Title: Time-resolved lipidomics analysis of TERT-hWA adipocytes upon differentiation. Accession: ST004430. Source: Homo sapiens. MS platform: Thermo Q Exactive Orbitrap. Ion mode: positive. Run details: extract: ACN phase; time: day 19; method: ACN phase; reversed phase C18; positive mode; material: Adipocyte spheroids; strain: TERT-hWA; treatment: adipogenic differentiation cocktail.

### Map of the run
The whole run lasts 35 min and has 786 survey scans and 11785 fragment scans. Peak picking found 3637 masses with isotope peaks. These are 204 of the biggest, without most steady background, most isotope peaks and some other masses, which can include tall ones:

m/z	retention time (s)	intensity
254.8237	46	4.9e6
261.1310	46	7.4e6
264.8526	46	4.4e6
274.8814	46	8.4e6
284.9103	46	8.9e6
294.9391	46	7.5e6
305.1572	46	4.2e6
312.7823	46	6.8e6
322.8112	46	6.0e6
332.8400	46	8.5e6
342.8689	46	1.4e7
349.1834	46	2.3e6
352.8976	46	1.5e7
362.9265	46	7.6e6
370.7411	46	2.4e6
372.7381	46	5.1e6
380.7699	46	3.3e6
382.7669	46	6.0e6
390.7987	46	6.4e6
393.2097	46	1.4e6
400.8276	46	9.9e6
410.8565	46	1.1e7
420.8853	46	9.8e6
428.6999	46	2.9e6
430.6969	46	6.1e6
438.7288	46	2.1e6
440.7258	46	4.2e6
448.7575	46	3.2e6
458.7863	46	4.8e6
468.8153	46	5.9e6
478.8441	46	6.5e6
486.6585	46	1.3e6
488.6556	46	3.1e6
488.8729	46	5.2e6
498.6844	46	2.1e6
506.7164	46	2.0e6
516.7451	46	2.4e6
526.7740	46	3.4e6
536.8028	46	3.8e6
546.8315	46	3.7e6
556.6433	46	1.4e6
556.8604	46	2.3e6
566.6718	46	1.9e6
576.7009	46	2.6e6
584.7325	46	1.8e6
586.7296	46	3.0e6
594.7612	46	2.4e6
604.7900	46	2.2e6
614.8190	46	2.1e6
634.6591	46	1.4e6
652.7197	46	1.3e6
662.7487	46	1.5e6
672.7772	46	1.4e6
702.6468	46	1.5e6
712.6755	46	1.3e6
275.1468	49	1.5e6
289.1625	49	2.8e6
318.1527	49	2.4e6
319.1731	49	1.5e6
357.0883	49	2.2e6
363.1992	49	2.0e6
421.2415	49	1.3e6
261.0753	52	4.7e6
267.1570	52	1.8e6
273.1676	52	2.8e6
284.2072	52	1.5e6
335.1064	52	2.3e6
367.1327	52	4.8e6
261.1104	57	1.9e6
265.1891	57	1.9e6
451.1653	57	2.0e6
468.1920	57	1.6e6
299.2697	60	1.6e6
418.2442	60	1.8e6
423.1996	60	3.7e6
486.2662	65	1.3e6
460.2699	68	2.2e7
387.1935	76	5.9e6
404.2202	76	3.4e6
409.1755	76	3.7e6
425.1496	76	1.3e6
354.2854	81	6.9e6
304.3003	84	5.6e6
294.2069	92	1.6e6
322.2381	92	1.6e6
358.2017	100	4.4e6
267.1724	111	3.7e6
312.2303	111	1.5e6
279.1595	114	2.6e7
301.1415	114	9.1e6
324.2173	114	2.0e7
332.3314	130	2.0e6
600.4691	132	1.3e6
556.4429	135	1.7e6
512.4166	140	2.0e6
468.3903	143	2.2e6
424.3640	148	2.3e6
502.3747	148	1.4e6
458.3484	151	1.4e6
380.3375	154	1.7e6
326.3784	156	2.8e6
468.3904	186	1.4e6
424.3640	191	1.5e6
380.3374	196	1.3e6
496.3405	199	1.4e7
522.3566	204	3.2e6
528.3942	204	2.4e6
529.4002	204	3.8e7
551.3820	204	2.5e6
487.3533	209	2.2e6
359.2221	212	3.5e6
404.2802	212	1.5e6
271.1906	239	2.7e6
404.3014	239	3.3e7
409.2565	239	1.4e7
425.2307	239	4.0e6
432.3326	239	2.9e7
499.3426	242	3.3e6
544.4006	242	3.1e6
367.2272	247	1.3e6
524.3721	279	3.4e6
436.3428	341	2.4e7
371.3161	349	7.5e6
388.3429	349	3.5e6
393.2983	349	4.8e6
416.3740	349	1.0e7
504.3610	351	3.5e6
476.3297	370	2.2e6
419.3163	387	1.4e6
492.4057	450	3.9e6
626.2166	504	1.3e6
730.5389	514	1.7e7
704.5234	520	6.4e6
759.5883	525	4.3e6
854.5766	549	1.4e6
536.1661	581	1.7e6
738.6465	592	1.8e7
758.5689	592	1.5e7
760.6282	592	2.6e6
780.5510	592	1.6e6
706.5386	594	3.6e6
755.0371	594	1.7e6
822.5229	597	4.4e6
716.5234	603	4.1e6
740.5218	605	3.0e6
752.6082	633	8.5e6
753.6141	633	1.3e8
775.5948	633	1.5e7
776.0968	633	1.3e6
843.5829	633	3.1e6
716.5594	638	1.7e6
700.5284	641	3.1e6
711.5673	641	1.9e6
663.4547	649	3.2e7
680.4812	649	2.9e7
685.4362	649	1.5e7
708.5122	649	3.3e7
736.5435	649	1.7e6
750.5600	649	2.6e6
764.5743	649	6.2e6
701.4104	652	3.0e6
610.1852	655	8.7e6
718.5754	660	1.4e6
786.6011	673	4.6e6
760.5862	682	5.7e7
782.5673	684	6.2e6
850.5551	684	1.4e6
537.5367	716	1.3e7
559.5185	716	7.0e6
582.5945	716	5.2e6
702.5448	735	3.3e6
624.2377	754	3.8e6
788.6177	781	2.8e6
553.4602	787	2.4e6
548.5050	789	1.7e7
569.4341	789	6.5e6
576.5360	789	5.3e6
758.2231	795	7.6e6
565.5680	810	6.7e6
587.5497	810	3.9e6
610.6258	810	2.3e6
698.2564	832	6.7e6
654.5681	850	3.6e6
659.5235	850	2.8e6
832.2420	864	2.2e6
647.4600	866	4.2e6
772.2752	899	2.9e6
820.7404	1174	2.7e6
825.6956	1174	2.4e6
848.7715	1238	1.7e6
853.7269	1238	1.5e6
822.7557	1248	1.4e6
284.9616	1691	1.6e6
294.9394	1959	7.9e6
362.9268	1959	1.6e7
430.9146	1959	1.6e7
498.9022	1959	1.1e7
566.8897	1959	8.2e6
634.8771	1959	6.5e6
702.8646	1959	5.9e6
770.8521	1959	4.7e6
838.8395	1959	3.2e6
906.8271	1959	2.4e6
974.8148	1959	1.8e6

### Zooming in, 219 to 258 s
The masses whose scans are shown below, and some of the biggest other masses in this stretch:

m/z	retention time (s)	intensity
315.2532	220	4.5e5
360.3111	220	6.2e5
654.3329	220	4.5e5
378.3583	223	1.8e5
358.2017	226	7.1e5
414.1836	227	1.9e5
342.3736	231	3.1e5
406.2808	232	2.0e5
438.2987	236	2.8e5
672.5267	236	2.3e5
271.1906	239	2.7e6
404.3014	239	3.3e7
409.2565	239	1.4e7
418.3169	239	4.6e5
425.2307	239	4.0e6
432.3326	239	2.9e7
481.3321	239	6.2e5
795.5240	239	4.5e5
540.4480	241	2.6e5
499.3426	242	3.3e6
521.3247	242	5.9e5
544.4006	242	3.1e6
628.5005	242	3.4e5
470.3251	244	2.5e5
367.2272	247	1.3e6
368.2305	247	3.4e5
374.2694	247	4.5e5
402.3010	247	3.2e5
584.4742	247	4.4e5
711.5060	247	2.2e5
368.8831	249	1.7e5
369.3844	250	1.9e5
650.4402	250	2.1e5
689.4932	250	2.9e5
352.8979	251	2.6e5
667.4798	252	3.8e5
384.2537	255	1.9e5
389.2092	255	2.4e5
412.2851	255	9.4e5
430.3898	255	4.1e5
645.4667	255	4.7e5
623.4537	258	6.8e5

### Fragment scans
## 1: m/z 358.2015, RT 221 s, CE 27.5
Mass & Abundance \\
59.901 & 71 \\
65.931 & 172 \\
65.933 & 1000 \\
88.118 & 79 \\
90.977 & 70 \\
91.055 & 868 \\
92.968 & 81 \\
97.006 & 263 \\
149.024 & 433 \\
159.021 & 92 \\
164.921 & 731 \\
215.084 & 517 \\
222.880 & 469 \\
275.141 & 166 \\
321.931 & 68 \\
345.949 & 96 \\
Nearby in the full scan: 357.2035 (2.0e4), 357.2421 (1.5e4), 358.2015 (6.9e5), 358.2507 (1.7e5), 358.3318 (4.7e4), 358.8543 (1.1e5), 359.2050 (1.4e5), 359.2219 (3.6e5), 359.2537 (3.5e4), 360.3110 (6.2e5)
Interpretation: Tentative composition C21H28NO4+. The call may need more than this one scan. Some main peaks are unassigned, so the spectrum may be mixed.

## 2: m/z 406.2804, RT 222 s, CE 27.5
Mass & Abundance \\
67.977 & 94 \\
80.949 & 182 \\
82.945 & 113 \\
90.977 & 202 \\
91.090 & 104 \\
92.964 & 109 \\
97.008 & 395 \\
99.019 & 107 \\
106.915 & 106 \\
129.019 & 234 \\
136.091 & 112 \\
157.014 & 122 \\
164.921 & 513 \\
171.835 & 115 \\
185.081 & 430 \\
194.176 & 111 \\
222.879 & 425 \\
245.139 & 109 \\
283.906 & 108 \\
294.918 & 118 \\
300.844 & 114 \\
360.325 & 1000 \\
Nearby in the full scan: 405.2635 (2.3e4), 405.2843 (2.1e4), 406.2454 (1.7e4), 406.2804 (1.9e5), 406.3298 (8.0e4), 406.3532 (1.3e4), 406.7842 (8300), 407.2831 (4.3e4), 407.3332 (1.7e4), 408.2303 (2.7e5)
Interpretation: Tentative composition C20H40NO7+. The call may need more than this one scan. Some main peaks are unassigned, so the spectrum may be mixed.

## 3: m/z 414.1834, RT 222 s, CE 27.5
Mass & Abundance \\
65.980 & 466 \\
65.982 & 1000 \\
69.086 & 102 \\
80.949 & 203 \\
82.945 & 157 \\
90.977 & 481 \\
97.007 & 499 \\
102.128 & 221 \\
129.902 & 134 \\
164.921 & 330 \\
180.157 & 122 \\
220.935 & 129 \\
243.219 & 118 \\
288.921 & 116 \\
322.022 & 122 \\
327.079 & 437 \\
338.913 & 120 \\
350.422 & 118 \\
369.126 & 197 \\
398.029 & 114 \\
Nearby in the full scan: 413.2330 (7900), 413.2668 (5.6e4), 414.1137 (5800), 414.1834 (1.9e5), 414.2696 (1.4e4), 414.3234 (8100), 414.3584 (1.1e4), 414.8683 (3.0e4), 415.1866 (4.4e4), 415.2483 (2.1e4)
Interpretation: Precursor loses C2H7N to 369.126. Fragments with one fitting formula: 102.128 C6H16N+.

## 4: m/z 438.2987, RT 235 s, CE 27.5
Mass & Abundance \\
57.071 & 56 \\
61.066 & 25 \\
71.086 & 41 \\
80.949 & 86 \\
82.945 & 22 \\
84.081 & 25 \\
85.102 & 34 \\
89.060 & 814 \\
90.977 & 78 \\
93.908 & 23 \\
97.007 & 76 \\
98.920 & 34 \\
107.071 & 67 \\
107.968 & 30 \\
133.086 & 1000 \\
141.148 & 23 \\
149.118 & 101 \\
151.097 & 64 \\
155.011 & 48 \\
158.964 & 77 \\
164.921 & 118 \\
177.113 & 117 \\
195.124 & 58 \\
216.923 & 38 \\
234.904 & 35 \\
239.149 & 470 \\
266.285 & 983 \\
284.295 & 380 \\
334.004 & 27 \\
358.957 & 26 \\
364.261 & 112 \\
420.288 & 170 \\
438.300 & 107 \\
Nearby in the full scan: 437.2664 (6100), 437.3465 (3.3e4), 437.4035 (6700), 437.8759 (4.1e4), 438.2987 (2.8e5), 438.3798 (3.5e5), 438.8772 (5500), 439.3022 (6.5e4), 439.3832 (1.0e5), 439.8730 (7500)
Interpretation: Tentative: LPE O-16:1 (C21H44NO6P, [M+H]+). (ether lysophosphatidylethanolamine).
Annotated peaks: 85.102 C6H13+ | 266.285 C18H36N+ | 284.295 C18H38NO+ | 438.300 C21H45NO6P+ precursor

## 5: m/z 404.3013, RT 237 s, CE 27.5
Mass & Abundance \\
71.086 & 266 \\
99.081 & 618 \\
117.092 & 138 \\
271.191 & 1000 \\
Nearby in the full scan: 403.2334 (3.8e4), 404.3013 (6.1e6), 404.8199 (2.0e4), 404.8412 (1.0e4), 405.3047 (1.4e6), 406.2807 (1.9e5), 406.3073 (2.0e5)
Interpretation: Composition C21H42NO6+; not identified further.
Annotated peaks: 71.086 C5H11+ | 99.081 C6H11O+ | 117.092 C6H13O2+ | 271.191 C15H27O4+

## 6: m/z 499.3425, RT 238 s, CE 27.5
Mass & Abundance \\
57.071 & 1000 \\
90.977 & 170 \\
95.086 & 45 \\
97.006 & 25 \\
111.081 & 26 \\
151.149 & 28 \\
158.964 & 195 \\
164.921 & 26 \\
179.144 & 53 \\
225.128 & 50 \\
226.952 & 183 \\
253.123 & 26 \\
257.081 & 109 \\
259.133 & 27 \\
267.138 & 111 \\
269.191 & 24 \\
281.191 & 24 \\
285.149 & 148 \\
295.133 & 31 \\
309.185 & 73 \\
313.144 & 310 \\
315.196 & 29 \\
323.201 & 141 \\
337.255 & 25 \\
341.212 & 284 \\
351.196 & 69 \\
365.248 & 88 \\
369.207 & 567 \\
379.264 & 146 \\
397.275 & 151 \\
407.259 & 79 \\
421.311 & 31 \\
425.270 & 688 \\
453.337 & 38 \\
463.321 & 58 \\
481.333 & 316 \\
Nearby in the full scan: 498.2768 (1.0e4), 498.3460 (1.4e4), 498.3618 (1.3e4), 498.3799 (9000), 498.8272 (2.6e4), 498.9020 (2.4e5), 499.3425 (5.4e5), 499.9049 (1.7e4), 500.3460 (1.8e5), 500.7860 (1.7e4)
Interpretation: C31H47O5+; most likely C31H46O5 as [M+H]+. No structure assigned.
Annotated peaks: 57.071 C4H9+ | 95.086 C7H11+ | 179.144 C12H19O+ | 225.128 C16H17O+ | 257.081 C15H13O4+ | 267.138 C18H19O2+ | 285.149 C18H21O3+ | 309.185 C21H25O2+ | 313.144 C19H21O4+ | 323.201 C22H27O2+ | 341.212 C22H29O3+ | 365.248 C25H33O2+ | 369.207 C23H29O4+ | 379.264 C26H35O2+ | 397.275 C26H37O3+ | 425.270 C27H37O4+ (loss of C4H10O) | 463.321 C31H43O3+ (loss of 2 H2O) | 481.333 C31H45O4+ (loss of H2O)

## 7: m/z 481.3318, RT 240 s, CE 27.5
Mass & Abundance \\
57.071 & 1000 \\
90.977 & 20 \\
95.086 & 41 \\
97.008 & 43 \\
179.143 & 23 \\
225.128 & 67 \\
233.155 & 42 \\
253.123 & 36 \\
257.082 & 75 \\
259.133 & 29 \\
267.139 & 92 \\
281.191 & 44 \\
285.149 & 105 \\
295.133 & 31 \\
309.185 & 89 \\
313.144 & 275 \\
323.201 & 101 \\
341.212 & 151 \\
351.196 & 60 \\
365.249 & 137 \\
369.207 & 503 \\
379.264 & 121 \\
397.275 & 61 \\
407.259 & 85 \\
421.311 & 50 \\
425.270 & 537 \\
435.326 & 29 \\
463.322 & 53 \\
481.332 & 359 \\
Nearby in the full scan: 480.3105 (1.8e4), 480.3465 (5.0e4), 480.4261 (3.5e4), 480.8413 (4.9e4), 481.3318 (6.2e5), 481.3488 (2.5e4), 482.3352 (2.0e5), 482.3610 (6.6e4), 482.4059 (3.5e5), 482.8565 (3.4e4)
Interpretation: Appears at about the same time as scan 6, and together they fit one molecule, C31H46O5, as [M+H]+ there and [M+H-H2O]+ here. That would make the ion C31H45O4+.
Annotated peaks: 57.071 C4H9+ | 95.086 C7H11+ | 225.128 C16H17O+ | 233.155 C15H21O2+ | 257.082 C15H13O4+ | 267.139 C18H19O2+ | 281.191 C20H25O+ | 285.149 C18H21O3+ | 309.185 C21H25O2+ | 313.144 C19H21O4+ | 323.201 C22H27O2+ | 341.212 C22H29O3+ | 351.196 C23H27O3+ | 365.249 C25H33O2+ | 369.207 C23H29O4+ | 379.264 C26H35O2+ | 397.275 C26H37O3+ (loss of C5H8O) | 407.259 C27H35O3+ (loss of C4H10O) | 421.311 C29H41O2+ (loss of C2H4O2) | 425.270 C27H37O4+ (loss of C4H8) | 463.322 C31H43O3+ (loss of H2O) | 481.332 C31H45O4+ precursor

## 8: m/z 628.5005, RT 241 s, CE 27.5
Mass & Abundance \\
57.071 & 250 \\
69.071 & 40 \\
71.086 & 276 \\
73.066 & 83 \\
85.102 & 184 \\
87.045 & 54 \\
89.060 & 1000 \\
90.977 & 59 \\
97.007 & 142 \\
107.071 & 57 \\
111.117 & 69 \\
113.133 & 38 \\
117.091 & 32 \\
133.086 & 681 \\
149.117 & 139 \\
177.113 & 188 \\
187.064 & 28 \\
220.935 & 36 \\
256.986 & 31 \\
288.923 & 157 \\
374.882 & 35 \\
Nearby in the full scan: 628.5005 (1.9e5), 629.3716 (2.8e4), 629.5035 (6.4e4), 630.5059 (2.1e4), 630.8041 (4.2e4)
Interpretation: C32H70NO10+; most likely C32H66O10 as [M+NH4]+. No structure assigned.
Candidates for C32H66O10 [M+NH4]+, with the chance of each: CCCCCCCCCCCCCCOCCOCCOCCOCCOCCOCCOCCOCCOCCO, p=50% | other, p=50%
Annotated peaks: 57.071 C4H9+ | 69.071 C5H9+ | 71.086 C5H11+ | 73.066 C4H9O+ | 85.102 C6H13+ | 87.045 C4H7O2+ | 89.060 C4H9O2+ | 107.071 C4H11O3+ | 111.117 C8H15+ | 133.086 C6H13O3+ | 149.117 C7H17O3+ | 177.113 C8H17O4+

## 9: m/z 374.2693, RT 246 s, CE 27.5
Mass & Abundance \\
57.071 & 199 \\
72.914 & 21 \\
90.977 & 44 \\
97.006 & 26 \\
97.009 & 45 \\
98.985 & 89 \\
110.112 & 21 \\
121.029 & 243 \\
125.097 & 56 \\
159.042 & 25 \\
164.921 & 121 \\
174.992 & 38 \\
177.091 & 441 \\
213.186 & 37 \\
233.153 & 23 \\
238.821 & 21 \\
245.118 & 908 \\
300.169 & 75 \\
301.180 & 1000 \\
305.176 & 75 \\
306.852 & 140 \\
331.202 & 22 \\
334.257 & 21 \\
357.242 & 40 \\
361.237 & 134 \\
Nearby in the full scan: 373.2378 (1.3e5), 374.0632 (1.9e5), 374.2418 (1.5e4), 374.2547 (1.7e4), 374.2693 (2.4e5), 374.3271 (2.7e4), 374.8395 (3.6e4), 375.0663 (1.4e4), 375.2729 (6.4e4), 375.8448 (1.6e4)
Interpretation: C23H36NO3+; most likely C23H32O3 as [M+NH4]+. No structure assigned. The spectrum may be mixed.
Annotated peaks: 57.071 C4H9+ | 121.029 C7H5O2+ | 125.097 C8H13O+ | 177.091 C11H13O2+ | 245.118 C15H17O3+ | 301.180 C19H25O3+ (loss of C4H11N)

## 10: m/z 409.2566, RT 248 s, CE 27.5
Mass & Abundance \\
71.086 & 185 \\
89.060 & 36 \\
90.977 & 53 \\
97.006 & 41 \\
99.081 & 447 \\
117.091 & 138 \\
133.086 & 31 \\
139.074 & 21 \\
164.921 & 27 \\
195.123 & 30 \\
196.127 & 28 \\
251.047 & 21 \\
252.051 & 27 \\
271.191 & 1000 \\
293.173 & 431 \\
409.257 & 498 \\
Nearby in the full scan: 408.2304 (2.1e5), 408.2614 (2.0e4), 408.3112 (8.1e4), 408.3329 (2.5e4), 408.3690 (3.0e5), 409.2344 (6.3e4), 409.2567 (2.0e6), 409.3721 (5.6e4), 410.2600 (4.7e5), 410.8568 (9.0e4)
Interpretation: Elutes with scan 5, and the two masses fit one molecule, C21H38O6, as [M+NH4]+ there and [M+Na]+ here. C21H38O6, [M+Na]+: Tricaproin (C6:0) or an isomer (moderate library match). CCCCCC(=O)OCC(COC(=O)CCCCC)OC(=O)CCCCC.
Annotated peaks: 71.086 C5H11+ | 99.081 C6H11O+ | 139.074 C6H12NaO2+ | 271.191 C15H27O4+ | 293.173 C15H26NaO4+ | 409.257 C21H38NaO6+ precursor

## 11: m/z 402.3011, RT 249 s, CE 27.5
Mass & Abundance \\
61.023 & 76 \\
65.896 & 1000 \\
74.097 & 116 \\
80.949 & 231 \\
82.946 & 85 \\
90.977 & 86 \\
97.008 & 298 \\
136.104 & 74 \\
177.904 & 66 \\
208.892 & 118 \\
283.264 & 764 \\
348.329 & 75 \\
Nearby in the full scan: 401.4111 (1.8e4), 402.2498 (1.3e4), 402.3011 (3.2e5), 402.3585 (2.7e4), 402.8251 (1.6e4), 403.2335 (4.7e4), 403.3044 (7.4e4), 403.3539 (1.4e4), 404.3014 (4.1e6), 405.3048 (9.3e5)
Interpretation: Tentative composition C25H40NO3+. A better scan would help confirm this. Some main peaks are unassigned, so the spectrum may be mixed.

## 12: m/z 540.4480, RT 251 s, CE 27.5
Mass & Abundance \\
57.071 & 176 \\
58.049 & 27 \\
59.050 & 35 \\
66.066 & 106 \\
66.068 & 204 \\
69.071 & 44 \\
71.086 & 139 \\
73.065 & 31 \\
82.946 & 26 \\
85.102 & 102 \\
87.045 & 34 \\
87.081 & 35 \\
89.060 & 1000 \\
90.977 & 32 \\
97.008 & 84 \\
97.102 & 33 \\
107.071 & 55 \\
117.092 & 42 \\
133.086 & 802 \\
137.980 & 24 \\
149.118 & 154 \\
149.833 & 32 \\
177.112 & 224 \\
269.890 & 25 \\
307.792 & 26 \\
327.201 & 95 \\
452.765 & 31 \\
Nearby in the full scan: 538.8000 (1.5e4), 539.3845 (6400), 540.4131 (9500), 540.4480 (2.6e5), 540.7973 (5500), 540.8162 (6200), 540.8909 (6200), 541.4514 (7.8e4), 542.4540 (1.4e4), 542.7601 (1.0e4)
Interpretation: [M+NH4]+ of C28H58O8; a weak lead is CCCCCCCCCCCCCCOCCOCCOCCOCCOCCOCCOCCO or something close to it. Likely class: Organooxygen compounds.
Annotated peaks: 57.071 C4H9+ | 69.071 C5H9+ | 71.086 C5H11+ | 85.102 C6H13+ | 107.071 C4H11O3+ | 117.092 C6H13O2+ | 149.118 C7H17O3+

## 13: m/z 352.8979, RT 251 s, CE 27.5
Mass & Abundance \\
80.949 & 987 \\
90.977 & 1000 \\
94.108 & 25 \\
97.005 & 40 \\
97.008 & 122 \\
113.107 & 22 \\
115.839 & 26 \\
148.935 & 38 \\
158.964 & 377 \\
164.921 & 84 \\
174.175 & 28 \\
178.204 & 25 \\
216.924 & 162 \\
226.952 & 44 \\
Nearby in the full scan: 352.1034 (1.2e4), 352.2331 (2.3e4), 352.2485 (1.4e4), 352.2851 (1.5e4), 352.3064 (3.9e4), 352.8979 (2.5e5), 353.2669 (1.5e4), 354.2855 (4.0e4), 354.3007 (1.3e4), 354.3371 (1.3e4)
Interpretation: Likely inorganic or metal-containing ion.

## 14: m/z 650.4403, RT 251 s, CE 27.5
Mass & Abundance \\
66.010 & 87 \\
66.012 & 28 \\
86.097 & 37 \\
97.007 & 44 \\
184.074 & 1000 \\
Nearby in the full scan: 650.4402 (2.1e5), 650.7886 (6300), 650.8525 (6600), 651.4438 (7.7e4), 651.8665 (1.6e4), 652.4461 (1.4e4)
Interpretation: Tentatively the lipid PC 25:1;O (C33H65NO9P, [M]+).
Annotated peaks: 184.074 C5H15NO4P+

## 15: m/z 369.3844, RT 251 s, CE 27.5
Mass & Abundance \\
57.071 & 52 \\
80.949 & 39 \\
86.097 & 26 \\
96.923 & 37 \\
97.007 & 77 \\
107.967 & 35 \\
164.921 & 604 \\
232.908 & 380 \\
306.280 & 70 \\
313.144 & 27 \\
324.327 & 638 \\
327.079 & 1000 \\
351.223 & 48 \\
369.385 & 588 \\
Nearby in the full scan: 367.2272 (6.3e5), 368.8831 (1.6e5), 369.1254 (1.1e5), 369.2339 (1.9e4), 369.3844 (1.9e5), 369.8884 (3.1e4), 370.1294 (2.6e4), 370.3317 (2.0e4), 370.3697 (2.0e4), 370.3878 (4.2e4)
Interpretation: Tentative composition C23H49N2O+. Some main peaks are unassigned, so the spectrum may be mixed.

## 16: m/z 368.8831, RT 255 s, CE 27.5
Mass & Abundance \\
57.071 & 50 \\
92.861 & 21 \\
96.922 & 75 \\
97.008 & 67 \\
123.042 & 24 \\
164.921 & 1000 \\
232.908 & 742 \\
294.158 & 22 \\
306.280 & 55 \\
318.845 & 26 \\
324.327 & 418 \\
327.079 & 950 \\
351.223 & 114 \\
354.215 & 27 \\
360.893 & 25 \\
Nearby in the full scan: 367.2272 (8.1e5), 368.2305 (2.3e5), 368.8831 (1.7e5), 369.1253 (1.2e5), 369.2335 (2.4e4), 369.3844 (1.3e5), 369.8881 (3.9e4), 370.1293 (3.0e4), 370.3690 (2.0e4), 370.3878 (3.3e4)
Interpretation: Likely inorganic or metal-containing ion. The spectrum may be mixed.

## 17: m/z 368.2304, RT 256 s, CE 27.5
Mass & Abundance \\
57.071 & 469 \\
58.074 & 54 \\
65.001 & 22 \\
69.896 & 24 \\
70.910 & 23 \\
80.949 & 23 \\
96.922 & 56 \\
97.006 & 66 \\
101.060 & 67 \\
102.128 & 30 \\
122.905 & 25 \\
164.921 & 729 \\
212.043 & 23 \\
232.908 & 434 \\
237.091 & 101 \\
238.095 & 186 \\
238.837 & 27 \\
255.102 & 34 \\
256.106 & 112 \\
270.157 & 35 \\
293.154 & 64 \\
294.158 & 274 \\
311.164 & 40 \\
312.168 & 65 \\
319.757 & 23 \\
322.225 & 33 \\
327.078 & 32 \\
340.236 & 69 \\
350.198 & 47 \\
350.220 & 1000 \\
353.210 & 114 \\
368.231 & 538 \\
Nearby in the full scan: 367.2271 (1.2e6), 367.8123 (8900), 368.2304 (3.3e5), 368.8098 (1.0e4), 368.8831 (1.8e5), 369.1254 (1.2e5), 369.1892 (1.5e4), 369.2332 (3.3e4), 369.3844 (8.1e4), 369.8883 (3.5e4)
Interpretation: Tentative composition C24H31O3+. The selected precursor is its M+1 isotope peak.

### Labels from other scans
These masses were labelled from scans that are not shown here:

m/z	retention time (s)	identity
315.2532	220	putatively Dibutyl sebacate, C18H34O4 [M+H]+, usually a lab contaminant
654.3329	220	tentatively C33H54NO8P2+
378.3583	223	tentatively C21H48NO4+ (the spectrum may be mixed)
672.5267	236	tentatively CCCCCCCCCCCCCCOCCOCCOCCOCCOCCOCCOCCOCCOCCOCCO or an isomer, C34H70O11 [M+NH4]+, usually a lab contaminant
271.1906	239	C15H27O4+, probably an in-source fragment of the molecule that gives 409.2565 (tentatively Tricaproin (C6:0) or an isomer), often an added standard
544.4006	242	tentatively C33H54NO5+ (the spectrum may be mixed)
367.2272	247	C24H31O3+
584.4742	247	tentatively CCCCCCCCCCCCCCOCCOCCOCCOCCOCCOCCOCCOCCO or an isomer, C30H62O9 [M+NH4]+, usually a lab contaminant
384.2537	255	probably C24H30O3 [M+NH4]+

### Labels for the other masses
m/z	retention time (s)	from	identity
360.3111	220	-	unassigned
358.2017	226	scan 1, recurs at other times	tentatively C21H28NO4+ (the spectrum may be mixed) (perhaps background, or a peak's tail)
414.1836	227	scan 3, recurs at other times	unassigned (perhaps background, or a peak's tail)
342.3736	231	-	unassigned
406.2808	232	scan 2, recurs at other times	tentatively C20H40NO7+ (the spectrum may be mixed) (perhaps background, or a peak's tail)
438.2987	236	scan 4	tentatively LPE O-16:1 or an isomer, C21H44NO6P [M+H]+
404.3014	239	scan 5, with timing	probably [M+NH4]+ of the molecule that gives 409.2565 (tentatively Tricaproin (C6:0) or an isomer), often an added standard
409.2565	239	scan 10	tentatively Tricaproin (C6:0) or an isomer, C21H38O6 [M+Na]+, often an added standard
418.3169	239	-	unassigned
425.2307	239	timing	probably [M+K]+ of the molecule that gives 409.2565 (tentatively Tricaproin (C6:0) or an isomer), often an added standard
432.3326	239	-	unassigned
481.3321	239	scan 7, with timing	probably [M+H-H2O]+ of the molecule that gives 499.3426 (C31H46O5)
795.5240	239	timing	probably [2M+Na]+ of the molecule that gives 409.2565 (tentatively Tricaproin (C6:0) or an isomer), often an added standard
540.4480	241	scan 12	tentatively CCCCCCCCCCCCCCOCCOCCOCCOCCOCCOCCOCCO or an isomer, C28H58O8 [M+NH4]+, usually a lab contaminant
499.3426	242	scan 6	probably C31H46O5 [M+H]+
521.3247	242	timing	probably [M+Na]+ of the molecule that gives 499.3426 (C31H46O5)
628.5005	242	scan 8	probably C32H66O10 [M+NH4]+
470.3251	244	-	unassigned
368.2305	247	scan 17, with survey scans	probably an isotope peak of 367.2272
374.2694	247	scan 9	probably C23H32O3 [M+NH4]+ (the spectrum may be mixed)
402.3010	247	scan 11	tentatively C25H40NO3+ (the spectrum may be mixed)
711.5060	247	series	probably a PEG-type polymer or detergent, in a series 44.026 Da apart in neutral mass
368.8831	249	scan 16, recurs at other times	probably an inorganic or metal-containing ion (perhaps background, or a peak's tail)
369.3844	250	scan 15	tentatively C23H49N2O+ (the spectrum may be mixed)
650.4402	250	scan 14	tentatively PC 25:1;O, C33H65NO9P [M]+
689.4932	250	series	probably a PEG-type polymer or detergent, in a series 44.026 Da apart in neutral mass
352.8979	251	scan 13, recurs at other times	probably an inorganic or metal-containing ion (perhaps background, or a peak's tail)
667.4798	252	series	probably a PEG-type polymer or detergent, in a series 44.026 Da apart in neutral mass
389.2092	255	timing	probably [M+Na]+ of the molecule that gives 384.2537 (C24H30O3)
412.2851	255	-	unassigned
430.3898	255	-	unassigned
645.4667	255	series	probably a PEG-type polymer or detergent, in a series 44.026 Da apart in neutral mass
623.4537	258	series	probably a PEG-type polymer or detergent, in a series 44.026 Da apart in neutral mass

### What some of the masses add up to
- At 239 s, 5 masses probably come from one molecule, tentatively Tricaproin (C6:0) or an isomer (C21H38O6), often an added standard: 409.2565 [M+Na]+, 404.3014 [M+NH4]+, 425.2307 [M+K]+, 795.5240 [2M+Na]+ and 271.1906 fragment.
- At 242 s, 3 masses probably come from one molecule, C31H46O5: 499.3426 [M+H]+, 521.3247 [M+Na]+ and 481.3321 [M+H-H2O]+.
- At 255 s, 2 masses probably come from one molecule, C24H30O3: 384.2537 [M+NH4]+ and 389.2092 [M+Na]+.